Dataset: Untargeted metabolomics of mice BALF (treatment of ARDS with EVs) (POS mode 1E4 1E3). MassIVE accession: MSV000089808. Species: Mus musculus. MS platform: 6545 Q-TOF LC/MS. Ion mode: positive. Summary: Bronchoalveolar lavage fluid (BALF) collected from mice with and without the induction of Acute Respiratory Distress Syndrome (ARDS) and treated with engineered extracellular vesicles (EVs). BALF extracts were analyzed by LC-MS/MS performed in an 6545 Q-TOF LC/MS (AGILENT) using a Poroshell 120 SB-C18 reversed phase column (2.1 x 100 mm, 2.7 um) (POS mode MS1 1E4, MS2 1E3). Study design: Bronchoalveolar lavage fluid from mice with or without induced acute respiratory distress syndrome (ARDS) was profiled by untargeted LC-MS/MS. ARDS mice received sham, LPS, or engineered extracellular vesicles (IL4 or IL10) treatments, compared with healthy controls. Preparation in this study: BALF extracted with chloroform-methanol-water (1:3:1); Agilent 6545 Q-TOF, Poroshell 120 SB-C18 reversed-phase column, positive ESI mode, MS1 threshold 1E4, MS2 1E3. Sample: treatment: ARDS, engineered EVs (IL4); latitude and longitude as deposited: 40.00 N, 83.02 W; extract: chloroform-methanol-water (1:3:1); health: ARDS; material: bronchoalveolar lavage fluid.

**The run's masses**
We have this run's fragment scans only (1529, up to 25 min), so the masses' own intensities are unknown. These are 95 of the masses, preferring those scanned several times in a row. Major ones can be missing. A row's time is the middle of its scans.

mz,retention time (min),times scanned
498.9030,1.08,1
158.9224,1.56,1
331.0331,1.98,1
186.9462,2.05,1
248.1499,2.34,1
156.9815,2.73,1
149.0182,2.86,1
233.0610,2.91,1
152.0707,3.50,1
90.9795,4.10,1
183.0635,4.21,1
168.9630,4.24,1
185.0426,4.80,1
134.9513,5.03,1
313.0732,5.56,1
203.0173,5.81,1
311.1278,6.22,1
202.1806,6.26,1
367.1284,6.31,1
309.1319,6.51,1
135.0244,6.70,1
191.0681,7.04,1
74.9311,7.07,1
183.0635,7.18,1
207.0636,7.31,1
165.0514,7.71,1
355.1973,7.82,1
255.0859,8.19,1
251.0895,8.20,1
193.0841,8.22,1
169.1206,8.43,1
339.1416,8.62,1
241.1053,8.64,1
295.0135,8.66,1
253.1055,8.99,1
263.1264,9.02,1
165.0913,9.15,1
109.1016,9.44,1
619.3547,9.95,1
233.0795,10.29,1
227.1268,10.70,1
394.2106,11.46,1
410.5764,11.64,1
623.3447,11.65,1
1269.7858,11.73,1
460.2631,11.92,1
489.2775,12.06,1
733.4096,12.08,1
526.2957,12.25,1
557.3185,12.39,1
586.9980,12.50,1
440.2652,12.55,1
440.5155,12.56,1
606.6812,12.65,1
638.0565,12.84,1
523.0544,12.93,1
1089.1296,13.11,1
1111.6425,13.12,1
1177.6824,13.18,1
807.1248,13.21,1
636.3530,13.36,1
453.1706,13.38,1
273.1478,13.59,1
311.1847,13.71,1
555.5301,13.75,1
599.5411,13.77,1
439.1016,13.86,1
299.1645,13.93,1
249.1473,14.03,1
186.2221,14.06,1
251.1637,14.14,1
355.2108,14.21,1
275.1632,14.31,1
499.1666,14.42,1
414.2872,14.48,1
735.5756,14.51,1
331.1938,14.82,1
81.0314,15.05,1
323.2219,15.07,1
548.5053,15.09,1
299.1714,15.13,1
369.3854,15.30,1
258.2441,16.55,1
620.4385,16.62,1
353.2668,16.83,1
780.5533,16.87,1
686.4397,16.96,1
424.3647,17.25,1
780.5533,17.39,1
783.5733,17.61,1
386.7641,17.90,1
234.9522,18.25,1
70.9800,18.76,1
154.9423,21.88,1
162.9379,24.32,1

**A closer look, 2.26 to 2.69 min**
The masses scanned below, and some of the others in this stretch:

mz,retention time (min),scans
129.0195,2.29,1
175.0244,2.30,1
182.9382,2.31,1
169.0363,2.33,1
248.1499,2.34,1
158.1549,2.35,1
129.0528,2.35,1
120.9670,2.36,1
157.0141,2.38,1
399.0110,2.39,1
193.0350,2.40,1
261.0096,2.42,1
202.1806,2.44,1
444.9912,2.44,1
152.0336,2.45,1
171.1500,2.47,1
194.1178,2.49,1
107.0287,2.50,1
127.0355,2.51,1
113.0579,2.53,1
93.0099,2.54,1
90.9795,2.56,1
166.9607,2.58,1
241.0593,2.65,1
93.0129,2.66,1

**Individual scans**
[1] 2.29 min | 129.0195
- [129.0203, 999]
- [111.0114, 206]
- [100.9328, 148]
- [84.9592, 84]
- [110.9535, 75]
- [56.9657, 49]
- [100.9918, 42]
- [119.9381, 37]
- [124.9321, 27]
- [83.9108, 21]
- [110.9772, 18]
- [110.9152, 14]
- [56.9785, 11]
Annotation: Reads as inorganic or metal-containing ion. (p = 0.65)

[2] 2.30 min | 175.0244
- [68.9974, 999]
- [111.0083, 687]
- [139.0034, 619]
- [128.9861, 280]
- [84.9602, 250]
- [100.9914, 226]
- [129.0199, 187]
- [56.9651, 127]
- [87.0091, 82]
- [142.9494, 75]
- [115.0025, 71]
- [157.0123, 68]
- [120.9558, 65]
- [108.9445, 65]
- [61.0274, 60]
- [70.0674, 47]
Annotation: Ion C6H7O6+, likely [M+H]+ of C6H6O6; structure open. This scan alone may not settle the call. (p = 0.82).
Peak formulas, by exact mass: 157.0123: C6H5O5+; 115.0025: C4H3O4+; 111.0083: C5H3O3+; 68.9974: C3HO2+; 61.0274: C2H5O2+

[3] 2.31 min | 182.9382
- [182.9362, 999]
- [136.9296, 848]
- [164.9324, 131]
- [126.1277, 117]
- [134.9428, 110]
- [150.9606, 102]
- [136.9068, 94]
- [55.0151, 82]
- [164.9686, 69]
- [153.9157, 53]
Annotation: Reads as inorganic or metal-containing ion. (p = 0.65)

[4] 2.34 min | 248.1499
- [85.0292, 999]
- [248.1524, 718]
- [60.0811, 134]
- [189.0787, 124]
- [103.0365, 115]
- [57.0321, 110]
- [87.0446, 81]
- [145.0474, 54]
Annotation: CAR 4:0;O, C11H21NO5, [M+H]+ (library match). The places of the oxygens and of any double bond are not determined. (acylcarnitine).
Peak formulas, by exact mass: 85.0292: C4H5O2+; 60.0811: C3H10N+

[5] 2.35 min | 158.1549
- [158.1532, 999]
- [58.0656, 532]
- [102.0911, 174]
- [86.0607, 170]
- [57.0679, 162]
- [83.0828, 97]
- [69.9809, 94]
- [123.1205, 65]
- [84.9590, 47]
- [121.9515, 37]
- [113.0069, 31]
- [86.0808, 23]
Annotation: [M+H]+ of C9H19NO, probably 2,2,6,6-Tetramethyl-4-piperidinol, CC1(C)CC(O)CC(C)(C)N1. This scan alone may not settle the call. (p = 0.72).
Structure candidates for C9H19NO [M+H]+, most likely first: 2,2,6,6-Tetramethyl-4-piperidinol, CC1(C)CC(O)CC(C)(C)N1 0.72; not listed 0.28
Peak formulas, by exact mass: 158.1532: C9H20NO+ (precursor); 102.0911: C5H12NO+; 86.0607: C4H8NO+; 58.0656: C3H8N+

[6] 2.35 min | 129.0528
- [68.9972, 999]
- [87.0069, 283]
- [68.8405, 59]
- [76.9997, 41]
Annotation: Best ion formula, uncertain: C4H10NaO3+.

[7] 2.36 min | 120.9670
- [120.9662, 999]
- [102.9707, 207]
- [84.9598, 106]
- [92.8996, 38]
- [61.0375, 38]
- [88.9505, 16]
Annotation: Reads as inorganic or metal-containing ion. (p = 0.80)

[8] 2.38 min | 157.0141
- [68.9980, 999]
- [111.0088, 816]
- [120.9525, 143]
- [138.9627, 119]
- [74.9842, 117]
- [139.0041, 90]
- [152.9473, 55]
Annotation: The ion is C6H5O5+. This scan alone may not settle the call.

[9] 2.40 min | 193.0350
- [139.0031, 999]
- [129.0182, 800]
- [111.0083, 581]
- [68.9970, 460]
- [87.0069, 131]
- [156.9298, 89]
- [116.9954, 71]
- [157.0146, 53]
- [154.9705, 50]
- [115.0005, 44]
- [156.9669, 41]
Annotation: [M+H]+ of Citric acid (C6H8O7); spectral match. O=C(O)CC(O)(CC(=O)O)C(=O)O. Compound class: Organic acids and derivatives > Carboxylic acids and derivatives.
Peak formulas, by exact mass: 129.0182: C5H5O4+; 111.0083: C5H3O3+; 87.0069: C3H3O3+; 68.9970: C3HO2+

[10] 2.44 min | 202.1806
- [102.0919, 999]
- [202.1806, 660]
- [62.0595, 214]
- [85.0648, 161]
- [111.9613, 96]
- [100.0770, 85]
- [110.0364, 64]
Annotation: [M+H]+ of C11H23NO2, probably 4-Hydroxy-1-(2-hydroxyethyl)-2,2,6,6-tetramethylpiperidine, CC1(C)CC(O)CC(C)(C)N1CCO. (p = 0.76). Likely class: Piperidines.
Structure candidates for C11H23NO2 [M+H]+, most likely first: 4-Hydroxy-1-(2-hydroxyethyl)-2,2,6,6-tetramethylpiperidine, CC1(C)CC(O)CC(C)(C)N1CCO 0.76; 1-(2-hydroxyethyl)-2,2,5,6-tetramethylpiperidin-4-ol, CC1C(O)CC(C)(C)N(CCO)C1C 0.04; 1-(2-hydroxyethyl)-2,2,5,5-tetramethylpiperidin-4-ol, CC1(C)CN(CCO)C(C)(C)CC1O 0.04; not listed 0.16
Peak formulas, by exact mass: 202.1806: C11H24NO2+ (precursor); 102.0919: C5H12NO+; 85.0648: C5H9O+; 62.0595: C2H8NO+

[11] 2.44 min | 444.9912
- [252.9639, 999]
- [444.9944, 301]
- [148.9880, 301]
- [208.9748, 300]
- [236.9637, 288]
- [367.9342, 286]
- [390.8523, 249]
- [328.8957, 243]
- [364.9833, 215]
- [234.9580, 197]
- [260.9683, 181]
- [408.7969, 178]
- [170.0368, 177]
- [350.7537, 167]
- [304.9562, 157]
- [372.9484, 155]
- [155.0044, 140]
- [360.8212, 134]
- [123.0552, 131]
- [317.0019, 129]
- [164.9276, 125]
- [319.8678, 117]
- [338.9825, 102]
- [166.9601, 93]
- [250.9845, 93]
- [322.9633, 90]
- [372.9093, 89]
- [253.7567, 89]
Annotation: Reads as inorganic or metal-containing ion. (p = 0.65)

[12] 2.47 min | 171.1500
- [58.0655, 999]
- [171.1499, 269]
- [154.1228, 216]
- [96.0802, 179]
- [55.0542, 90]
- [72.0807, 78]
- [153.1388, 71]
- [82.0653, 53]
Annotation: Ion C9H19N2O+, likely [M+H]+ of C9H18N2O; structure open. (p = 0.98).
Structure candidates for C9H18N2O [M+H]+, most likely first: CC1(C)CC(=NO)CC(C)(C)N1 0.38; not listed 0.62
Peak formulas, by exact mass: 171.1499: C9H19N2O+ (precursor); 154.1228: C9H16NO+; 153.1388: C9H17N2+; 96.0802: C6H10N+; 82.0653: C5H8N+; 72.0807: C4H10N+; 58.0655: C3H8N+; 55.0542: C4H7+

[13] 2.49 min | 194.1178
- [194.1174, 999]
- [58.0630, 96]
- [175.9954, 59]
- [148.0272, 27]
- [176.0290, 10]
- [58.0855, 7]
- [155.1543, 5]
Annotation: Best ion formula, uncertain: C11H16NO2+.

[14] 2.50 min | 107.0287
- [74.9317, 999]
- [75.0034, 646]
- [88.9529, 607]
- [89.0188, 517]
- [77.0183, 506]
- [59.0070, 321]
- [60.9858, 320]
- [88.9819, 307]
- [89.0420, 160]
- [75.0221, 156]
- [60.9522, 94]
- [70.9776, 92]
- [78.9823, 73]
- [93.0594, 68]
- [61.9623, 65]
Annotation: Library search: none. No formula scored well. Neutral losses: H2O to 89.0188, CH2O to 77.0183, C2H6O to 60.9858.

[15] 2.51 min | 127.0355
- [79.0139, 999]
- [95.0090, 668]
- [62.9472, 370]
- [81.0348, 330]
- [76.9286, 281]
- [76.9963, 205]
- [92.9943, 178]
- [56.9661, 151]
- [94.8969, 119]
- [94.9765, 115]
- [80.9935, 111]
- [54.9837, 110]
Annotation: Likely magnesium adduct ion: MgC3H7N2O2+. This scan alone may not settle the call. (p = 0.69)

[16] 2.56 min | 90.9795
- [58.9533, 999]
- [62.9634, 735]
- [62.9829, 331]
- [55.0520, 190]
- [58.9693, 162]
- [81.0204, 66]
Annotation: Reads as inorganic or metal-containing ion. (p = 0.80)

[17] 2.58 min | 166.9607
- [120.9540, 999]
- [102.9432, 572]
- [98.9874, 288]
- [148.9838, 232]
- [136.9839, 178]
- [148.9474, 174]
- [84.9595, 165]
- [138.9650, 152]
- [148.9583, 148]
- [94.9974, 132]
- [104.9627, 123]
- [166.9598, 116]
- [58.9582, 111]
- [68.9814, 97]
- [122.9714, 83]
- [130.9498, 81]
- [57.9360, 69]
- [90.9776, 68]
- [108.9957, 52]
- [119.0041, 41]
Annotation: Reads as inorganic or metal-containing ion. (p = 0.65)

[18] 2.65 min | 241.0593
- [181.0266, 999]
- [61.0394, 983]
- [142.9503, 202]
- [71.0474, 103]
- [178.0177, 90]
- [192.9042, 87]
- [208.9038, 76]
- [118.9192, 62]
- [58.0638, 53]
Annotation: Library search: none. Ranked ion formulas (unconfirmed): C6H14N2O6P+, score 0.13.

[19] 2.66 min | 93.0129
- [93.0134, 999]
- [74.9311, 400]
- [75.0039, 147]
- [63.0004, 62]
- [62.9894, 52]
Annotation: Reads as inorganic or metal-containing ion. This scan alone may not settle the call. (p = 0.78)

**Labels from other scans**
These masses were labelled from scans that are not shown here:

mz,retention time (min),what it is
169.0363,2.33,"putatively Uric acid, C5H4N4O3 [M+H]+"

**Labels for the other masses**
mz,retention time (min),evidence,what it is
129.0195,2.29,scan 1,probably an inorganic or metal-containing ion
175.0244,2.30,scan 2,probably C6H6O6 [M+H]+
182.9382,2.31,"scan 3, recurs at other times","probably an inorganic or metal-containing ion (perhaps background, or a peak's tail)"
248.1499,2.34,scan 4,"putatively CAR 4:0;O, C11H21NO5 [M+H]+"
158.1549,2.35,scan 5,"likely 2,2,6,6-Tetramethyl-4-piperidinol, C9H19NO [M+H]+, usually a lab contaminant"
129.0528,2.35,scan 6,tentatively C4H10NaO3+
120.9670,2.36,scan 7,probably an inorganic or metal-containing ion
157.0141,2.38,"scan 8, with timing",probably [M+H-2H2O]+ of the molecule that gives 193.0350 (putatively Citric acid)
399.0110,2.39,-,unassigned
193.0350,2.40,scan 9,"putatively Citric acid, C6H8O7 [M+H]+"
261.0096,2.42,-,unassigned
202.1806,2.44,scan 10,"likely 4-Hydroxy-1-(2-hydroxyethyl)-2,2,6,6-tetramethylpiperidine, C11H23NO2 [M+H]+, usually a lab contaminant"
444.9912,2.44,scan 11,probably an inorganic or metal-containing ion
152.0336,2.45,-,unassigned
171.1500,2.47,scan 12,probably C9H18N2O [M+H]+
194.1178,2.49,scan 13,tentatively C11H16NO2+
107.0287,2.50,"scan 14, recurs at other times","unassigned (perhaps background, or a peak's tail)"
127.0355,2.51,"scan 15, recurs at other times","probably a magnesium adduct ion (perhaps background, or a peak's tail)"
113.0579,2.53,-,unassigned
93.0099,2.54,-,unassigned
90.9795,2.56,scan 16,probably an inorganic or metal-containing ion
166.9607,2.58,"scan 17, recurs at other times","probably an inorganic or metal-containing ion (perhaps background, or a peak's tail)"
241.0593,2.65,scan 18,unassigned
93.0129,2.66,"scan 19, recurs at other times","probably an inorganic or metal-containing ion (perhaps background, or a peak's tail)"

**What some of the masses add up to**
- At 2.40 min, 2 masses probably come from one molecule, putatively Citric acid (C6H8O7): 193.0350 [M+H]+ and 157.0141 [M+H-2H2O]+.